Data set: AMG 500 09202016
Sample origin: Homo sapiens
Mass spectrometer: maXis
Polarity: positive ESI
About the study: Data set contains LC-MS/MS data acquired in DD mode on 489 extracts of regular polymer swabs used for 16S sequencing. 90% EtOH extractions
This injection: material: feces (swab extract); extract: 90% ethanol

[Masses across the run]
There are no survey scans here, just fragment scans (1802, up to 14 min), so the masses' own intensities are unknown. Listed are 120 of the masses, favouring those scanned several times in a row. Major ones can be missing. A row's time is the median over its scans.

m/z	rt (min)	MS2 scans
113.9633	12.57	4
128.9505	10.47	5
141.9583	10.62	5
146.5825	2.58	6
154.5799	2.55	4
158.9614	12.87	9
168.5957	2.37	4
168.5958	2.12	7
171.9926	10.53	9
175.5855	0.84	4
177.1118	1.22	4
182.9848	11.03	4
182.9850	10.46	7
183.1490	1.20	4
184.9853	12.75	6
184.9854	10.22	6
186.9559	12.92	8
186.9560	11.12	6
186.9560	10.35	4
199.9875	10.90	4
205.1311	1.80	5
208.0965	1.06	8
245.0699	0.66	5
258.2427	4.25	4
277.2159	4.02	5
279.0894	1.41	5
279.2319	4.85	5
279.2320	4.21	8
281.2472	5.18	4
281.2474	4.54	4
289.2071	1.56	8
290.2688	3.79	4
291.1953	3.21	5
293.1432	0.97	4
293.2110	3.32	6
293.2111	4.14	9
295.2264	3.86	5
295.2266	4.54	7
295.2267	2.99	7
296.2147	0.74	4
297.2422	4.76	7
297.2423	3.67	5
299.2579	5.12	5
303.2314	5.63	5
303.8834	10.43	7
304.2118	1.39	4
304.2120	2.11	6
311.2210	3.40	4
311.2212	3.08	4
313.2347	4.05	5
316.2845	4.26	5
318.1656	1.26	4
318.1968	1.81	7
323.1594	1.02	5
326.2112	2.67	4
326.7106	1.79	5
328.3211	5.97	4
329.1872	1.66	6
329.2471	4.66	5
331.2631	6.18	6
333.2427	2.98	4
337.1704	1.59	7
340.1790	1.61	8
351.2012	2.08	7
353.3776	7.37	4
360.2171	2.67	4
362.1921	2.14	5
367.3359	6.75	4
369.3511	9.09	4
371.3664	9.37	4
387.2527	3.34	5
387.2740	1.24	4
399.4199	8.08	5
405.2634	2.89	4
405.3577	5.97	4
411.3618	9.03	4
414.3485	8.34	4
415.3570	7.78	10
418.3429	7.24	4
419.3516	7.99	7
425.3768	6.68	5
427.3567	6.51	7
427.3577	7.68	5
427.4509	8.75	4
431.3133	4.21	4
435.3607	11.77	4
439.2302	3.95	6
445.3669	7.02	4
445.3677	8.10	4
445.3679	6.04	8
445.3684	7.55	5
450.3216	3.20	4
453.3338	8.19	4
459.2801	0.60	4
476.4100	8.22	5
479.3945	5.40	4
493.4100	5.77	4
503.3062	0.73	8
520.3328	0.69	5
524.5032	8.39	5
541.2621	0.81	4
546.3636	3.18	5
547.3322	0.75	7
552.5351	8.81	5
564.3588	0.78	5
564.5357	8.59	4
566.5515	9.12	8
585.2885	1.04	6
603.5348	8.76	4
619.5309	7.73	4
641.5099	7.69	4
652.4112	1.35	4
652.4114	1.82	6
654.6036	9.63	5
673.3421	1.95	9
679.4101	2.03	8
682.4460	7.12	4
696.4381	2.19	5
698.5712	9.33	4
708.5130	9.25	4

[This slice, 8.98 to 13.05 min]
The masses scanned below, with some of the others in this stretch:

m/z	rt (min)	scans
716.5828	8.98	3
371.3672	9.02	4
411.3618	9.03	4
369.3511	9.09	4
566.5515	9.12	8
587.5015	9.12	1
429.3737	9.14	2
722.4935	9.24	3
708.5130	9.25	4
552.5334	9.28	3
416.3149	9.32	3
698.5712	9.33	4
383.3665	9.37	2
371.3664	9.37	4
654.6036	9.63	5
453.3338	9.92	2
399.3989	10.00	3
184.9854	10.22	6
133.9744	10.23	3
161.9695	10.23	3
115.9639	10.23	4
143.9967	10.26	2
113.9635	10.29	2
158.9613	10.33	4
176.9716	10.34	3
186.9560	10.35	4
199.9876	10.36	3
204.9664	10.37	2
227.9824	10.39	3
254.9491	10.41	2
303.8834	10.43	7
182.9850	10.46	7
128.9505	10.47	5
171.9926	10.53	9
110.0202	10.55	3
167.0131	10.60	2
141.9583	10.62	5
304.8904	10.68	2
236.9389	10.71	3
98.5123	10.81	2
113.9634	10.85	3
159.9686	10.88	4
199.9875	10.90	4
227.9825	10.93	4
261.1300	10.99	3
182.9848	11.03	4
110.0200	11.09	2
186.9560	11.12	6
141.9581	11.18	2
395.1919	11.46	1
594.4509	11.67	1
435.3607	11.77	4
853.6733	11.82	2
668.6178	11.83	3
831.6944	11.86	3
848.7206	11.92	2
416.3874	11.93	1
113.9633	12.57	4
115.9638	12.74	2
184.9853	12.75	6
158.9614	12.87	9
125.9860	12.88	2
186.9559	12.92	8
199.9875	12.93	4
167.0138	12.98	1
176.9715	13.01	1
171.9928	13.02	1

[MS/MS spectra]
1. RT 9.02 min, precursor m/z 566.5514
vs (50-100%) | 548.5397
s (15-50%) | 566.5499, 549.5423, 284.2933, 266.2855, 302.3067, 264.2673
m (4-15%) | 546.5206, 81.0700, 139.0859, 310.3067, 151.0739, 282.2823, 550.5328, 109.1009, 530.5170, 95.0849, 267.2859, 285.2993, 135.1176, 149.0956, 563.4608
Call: Tentatively the lipid Cer 36:1;O2 (C36H71NO3, [M+H]+). A better scan would help confirm this. Estimated probability 0.67.
Peak assignments:
  81.0700 C6H9+
  95.0849 C7H11+
  109.1009 C8H13+
  149.0956 C10H13O+
  264.2673 C18H34N+
  284.2933 C18H38NO+
  548.5397 C36H70NO2+
  566.5499 precursor

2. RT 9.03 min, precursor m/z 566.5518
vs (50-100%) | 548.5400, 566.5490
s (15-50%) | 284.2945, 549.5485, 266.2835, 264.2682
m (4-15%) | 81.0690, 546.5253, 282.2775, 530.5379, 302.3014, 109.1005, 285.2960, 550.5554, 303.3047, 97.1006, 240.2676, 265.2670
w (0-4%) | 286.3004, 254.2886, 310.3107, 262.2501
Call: Tentatively the lipid Cer 36:1;O2 (C36H71NO3, [M+H]+). Estimated probability 0.55.
Peak assignments:
  81.0690 C6H9+
  97.1006 C7H13+
  109.1005 C8H13+
  240.2676 C16H34N+
  264.2682 C18H34N+
  266.2835 C18H36N+
  284.2945 C18H38NO+
  303.3047 C22H39+
  548.5400 C36H70NO2+
  566.5490 precursor

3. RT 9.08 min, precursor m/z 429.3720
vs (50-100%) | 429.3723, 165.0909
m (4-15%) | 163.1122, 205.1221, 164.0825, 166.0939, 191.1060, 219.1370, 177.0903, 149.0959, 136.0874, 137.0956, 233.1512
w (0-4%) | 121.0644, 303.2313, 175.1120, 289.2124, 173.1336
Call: Ion formula C29H49O2+; adduct and structure open. Estimated probability 0.96. Likely class: Prenol lipids.
Peak assignments:
  137.0956 C9H13O+
  149.0959 C10H13O+
  163.1122 C11H15O+
  164.0825 C10H12O2+•
  165.0909 C10H13O2+
  177.0903 C11H13O2+
  191.1060 C12H15O2+
  205.1221 C13H17O2+
  219.1370 C14H19O2+
  429.3723 precursor

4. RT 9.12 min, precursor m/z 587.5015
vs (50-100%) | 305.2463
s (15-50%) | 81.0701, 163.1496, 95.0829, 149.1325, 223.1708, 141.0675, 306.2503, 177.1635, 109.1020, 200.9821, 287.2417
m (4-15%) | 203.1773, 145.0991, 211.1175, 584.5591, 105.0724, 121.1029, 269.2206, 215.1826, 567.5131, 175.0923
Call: Ion formula probably C36H68NaO4+. This ion alone may not settle the call. Estimated probability 0.73.
Peak assignments:
  81.0701 C6H9+
  149.1325 C11H17+
  177.1635 C13H21+
  305.2463 C20H33O2+

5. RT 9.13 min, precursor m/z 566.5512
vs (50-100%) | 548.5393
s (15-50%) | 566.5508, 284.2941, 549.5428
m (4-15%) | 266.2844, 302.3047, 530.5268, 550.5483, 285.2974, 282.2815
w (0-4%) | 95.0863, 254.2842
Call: Likely formula C36H71NO3 ([M+H]+, ion C36H72NO3+). Estimated probability 0.97.
Peak assignments:
  266.2844 C18H36N+
  284.2941 C18H38NO+
  302.3047 C18H40NO2+
  530.5268 C36H68NO+
  548.5393 C36H70NO2+
  566.5508 precursor

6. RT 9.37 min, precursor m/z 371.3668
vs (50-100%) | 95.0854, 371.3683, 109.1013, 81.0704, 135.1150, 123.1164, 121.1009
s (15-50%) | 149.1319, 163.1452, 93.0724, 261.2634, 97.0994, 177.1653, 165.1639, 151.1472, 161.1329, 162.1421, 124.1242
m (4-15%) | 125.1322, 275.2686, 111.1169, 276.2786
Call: Ion formula C27H47+; adduct and structure open. Estimated probability 1.00.
Peak assignments:
  81.0704 C6H9+
  95.0854 C7H11+
  109.1013 C8H13+
  111.1169 C8H15+
  121.1009 C9H13+
  123.1164 C9H15+
  125.1322 C9H17+
  149.1319 C11H17+
  151.1472 C11H19+
  161.1329 C12H17+
  165.1639 C12H21+
  371.3683 precursor

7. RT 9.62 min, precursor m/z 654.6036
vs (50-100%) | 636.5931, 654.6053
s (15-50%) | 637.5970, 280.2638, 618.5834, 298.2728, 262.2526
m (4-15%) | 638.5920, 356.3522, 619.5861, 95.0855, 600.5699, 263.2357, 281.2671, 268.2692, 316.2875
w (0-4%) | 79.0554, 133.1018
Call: Likely formula C40H79NO5 ([M+H]+, ion C40H80NO5+). Estimated probability 0.97. Likely class: Sphingolipids.
Peak assignments:
  95.0855 C7H11+
  262.2526 C18H32N+
  263.2357 C18H31O+
  280.2638 C18H34NO+
  298.2728 C18H36NO2+
  356.3522 C22H46NO2+
  600.5699 C40H74NO2+
  636.5931 C40H78NO4+
  654.6053 precursor

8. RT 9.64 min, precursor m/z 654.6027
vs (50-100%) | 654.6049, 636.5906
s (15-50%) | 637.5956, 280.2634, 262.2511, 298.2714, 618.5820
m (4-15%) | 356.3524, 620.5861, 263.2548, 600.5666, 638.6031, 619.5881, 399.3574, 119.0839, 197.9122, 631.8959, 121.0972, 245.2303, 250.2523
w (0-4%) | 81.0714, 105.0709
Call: Probably Cer 40:1;O4, C40H79NO5, as [M+H]+. Estimated probability 0.75.
Peak assignments:
  250.2523 C17H32N+
  280.2634 C18H34NO+
  356.3524 C22H46NO2+
  618.5820 C40H76NO3+
  636.5906 C40H78NO4+
  654.6049 precursor

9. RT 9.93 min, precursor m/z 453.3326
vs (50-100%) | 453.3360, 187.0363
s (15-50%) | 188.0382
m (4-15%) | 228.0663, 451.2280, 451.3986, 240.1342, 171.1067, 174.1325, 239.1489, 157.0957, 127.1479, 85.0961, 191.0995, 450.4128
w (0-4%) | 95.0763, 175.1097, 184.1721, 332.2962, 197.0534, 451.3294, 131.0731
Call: Tentative formulas, best first: C23H50O6P+ 0.08. Small ions: 127.1479 C9H19+.

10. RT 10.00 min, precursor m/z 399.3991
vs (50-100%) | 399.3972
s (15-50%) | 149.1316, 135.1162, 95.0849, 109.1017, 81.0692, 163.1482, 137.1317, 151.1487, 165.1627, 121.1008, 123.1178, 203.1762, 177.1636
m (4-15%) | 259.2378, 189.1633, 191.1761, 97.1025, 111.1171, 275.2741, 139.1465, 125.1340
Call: Ion formula C29H51+; adduct and structure open. Estimated probability 0.92.
Peak assignments:
  81.0692 C6H9+
  95.0849 C7H11+
  109.1017 C8H13+
  111.1171 C8H15+
  121.1008 C9H13+
  135.1162 C10H15+
  137.1317 C10H17+
  149.1316 C11H17+
  151.1487 C11H19+
  163.1482 C12H19+
  165.1627 C12H21+
  177.1636 C13H21+
  189.1633 C14H21+
  399.3972 precursor

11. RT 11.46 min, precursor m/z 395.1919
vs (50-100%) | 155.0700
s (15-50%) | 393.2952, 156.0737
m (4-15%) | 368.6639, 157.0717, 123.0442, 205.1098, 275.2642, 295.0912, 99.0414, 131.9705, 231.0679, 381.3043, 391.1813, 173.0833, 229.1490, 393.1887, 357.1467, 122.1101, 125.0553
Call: Small ions: 155.0700 C8H11O3+, 123.0442 C7H7O2+.

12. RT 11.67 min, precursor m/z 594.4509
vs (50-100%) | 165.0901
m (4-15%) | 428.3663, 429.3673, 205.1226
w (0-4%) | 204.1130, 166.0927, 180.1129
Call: Ion formula probably C38H60NO4+. Estimated probability 0.68.
Peak assignments:
  165.0901 C10H13O2+
  205.1226 C13H17O2+

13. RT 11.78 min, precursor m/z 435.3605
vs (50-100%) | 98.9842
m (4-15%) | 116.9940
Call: Tentatively Tris(2-ethylhexyl)phosphate, CCCCC(CC)COP(=O)(OCC(CC)CCCC)OCC(CC)CCCC or a related isomer (C24H51O4P, [M+H]+). A better scan would help confirm this. Estimated probability 0.52.
Ranked candidates for C24H51O4P [M+H]+:
  Tris(2-ethylhexyl)phosphate, CCCCC(CC)COP(=O)(OCC(CC)CCCC)OCC(CC)CCCC 32%
  didodecyl hydrogen phosphate, CCCCCCCCCCCCOP(=O)(O)OCCCCCCCCCCCC 4%
  trioctyl phosphate, CCCCCCCCOP(=O)(OCCCCCCCC)OCCCCCCCC 3%
  not listed 61%
Peak assignments:
  98.9842 H4O4P+

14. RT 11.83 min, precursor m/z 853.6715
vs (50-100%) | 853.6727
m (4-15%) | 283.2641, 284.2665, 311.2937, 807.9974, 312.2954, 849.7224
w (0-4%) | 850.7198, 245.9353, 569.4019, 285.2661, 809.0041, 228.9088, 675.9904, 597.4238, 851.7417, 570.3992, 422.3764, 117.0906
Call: Ion formula C48H94NaO10+; adduct and structure open. This ion alone may not settle the call.

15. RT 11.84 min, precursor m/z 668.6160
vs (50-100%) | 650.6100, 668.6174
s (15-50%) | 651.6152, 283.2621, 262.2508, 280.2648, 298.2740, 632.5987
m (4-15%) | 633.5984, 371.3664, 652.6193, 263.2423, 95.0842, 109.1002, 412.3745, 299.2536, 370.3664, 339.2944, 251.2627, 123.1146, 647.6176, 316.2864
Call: Ion formula C41H82NO5+; adduct and structure open. A better scan would help confirm this.

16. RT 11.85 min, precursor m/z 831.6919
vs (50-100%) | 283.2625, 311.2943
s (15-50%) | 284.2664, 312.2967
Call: Ion formula probably C48H95O10+. This ion alone may not settle the call. Estimated probability 0.81.
Peak assignments:
  283.2625 C18H35O2+
  311.2943 C20H39O2+

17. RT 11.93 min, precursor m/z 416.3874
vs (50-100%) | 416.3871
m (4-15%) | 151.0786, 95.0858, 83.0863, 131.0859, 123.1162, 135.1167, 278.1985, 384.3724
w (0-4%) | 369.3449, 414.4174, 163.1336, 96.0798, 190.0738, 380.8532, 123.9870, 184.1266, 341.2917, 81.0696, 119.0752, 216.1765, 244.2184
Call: Small ions: 135.1167 C10H15+, 131.0859 C10H11+, 123.1162 C9H15+, 95.0858 C7H11+, 81.0696 C6H9+.

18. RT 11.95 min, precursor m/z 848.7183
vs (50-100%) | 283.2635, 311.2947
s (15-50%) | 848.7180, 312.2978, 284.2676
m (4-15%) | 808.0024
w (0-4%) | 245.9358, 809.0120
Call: Tentatively CCCCCCCCCCCCCCCCCC(=O)OCCOCCOCCOCCOCCOCCOCCOC(=O)CCCCCCCCCCCCCCC or a related isomer (C48H94O10, [M+NH4]+). Estimated probability 0.53. Likely class: Glycerolipids.
Ranked candidates for C48H94O10 [M+NH4]+:
  CCCCCCCCCCCCCCCCCC(=O)OCCOCCOCCOCCOCCOCCOCCOC(=O)CCCCCCCCCCCCCCC 44%
  not listed 56%
Peak assignments:
  283.2635 C18H35O2+
  311.2947 C20H39O2+
  848.7180 precursor

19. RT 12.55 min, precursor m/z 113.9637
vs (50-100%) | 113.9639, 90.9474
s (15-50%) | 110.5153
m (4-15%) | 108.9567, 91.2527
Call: Likely iron adduct ion: FeC2H4NO+. A better scan would help confirm this. Estimated probability 0.92.

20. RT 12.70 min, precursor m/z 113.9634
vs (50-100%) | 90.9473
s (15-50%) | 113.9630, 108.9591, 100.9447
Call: Likely iron adduct ion: FeC2H4NO+. Estimated probability 0.96.

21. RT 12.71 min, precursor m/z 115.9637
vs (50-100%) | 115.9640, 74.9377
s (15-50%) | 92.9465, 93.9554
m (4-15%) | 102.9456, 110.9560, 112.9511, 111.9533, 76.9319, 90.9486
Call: Likely inorganic or metal-containing ion. Estimated probability 0.80.

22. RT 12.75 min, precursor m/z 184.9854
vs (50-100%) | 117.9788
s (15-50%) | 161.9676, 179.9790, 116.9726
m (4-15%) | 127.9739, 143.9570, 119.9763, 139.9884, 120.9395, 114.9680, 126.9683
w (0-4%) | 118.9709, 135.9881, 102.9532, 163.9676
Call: Likely inorganic or metal-containing ion. Estimated probability 0.80.

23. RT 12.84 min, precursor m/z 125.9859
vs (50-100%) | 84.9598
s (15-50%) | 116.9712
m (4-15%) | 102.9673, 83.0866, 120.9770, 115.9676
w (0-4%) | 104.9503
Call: Likely inorganic or metal-containing ion. Estimated probability 0.80.

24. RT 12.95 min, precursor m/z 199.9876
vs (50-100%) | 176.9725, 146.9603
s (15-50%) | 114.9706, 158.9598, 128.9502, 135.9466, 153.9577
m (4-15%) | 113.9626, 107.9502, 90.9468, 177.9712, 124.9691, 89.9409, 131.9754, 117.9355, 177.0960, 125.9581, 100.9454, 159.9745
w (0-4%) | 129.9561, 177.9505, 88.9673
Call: Likely inorganic or metal-containing ion. Estimated probability 0.80.

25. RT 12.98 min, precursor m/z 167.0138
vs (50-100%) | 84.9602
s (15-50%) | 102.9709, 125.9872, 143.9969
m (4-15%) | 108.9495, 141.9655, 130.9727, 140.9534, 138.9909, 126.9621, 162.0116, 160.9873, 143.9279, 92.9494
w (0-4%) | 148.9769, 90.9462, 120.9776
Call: Likely inorganic or metal-containing ion. Estimated probability 0.80.

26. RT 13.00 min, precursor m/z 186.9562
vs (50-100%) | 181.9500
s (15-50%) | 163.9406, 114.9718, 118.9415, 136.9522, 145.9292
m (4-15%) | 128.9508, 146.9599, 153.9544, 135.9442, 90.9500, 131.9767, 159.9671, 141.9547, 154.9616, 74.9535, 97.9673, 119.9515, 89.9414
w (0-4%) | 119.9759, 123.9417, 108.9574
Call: Likely inorganic or metal-containing ion. Estimated probability 0.80.

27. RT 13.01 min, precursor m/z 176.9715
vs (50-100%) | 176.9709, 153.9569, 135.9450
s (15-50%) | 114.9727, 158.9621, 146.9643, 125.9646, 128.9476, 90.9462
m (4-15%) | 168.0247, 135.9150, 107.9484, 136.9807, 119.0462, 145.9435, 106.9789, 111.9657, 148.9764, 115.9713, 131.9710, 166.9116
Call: Likely inorganic or metal-containing ion. Estimated probability 0.80.

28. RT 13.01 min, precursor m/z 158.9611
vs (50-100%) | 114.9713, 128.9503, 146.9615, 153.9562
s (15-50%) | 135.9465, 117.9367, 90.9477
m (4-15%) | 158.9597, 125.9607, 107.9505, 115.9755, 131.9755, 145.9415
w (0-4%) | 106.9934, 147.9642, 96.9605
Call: Likely inorganic or metal-containing ion. Estimated probability 0.80.

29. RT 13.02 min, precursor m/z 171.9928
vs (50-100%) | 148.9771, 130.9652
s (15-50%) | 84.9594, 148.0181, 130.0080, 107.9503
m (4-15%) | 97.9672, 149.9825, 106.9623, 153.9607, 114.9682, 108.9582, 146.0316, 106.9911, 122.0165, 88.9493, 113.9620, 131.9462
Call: Likely inorganic or metal-containing ion. A better scan would help confirm this. Estimated probability 0.78.

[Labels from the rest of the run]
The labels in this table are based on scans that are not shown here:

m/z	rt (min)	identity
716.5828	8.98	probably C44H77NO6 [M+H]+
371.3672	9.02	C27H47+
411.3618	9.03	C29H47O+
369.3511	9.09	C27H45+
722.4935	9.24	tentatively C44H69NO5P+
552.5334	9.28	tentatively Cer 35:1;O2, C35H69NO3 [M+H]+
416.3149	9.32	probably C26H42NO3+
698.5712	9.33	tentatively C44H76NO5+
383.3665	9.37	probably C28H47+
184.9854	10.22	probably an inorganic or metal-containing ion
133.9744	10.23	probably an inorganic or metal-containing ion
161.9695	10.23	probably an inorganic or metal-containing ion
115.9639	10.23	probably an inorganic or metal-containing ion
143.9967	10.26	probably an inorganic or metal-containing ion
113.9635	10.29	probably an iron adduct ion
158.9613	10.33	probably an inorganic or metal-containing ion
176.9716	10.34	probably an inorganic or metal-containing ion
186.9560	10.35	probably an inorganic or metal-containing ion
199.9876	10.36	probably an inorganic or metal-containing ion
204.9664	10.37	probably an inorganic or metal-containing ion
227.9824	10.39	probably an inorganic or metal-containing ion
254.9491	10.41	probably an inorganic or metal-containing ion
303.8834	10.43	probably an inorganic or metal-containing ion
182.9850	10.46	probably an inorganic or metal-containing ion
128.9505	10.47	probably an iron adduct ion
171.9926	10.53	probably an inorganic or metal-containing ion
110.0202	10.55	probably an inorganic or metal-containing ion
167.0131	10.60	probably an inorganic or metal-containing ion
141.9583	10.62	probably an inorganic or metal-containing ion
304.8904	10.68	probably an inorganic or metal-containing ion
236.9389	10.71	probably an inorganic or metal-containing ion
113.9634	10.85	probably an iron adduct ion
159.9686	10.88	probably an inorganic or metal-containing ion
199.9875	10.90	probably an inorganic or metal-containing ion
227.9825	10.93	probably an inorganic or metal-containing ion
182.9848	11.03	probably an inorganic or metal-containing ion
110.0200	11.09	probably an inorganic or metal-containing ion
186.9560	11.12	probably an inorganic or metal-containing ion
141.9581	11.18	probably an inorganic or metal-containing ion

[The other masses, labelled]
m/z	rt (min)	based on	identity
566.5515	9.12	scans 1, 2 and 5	tentatively Cer 36:1;O2, C36H71NO3 [M+H]+
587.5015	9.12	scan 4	tentatively C36H68NaO4+
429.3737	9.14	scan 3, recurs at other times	C29H49O2+ (perhaps background, or a peak's tail)
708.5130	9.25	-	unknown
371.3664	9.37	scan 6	C27H47+
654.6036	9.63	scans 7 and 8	likely Cer 40:1;O4, C40H79NO5 [M+H]+
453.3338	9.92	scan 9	unknown
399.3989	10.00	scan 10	C29H51+
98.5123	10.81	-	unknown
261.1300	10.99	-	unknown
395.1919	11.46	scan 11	unknown
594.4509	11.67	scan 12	tentatively C38H60NO4+
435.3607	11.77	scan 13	tentatively Tris(2-ethylhexyl)phosphate or an isomer, C24H51O4P [M+H]+, usually a lab contaminant
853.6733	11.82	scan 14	probably C48H94NaO10+
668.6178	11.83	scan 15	probably C41H82NO5+
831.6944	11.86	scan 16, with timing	probably [M+H]+ of the molecule that gives 848.7206 (C48H94O10), usually a lab contaminant
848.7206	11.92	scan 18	tentatively CCCCCCCCCCCCCCCCCC(=O)OCCOCCOCCOCCOCCOCCOCCOC(=O)CCCCCCCCCCCCCCC or an isomer, C48H94O10 [M+NH4]+, usually a lab contaminant
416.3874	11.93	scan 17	unknown
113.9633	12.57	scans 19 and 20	probably an iron adduct ion
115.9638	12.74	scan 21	probably an inorganic or metal-containing ion
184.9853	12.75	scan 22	probably an inorganic or metal-containing ion
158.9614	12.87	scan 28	probably an inorganic or metal-containing ion
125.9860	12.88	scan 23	probably an inorganic or metal-containing ion
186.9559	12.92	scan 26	probably an inorganic or metal-containing ion
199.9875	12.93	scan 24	probably an inorganic or metal-containing ion
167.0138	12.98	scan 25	probably an inorganic or metal-containing ion
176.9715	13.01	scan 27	probably an inorganic or metal-containing ion
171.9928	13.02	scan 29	probably an inorganic or metal-containing ion

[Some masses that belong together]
- At 11.92 min, 2 masses probably come from one molecule, tentatively CCCCCCCCCCCCCCCCCC(=O)OCCOCCOCCOCCOCCOCCOCCOC(=O)CCCCCCCCCCCCCCC or an isomer (C48H94O10), usually a lab contaminant: 848.7206 [M+NH4]+ and 831.6944 [M+H]+.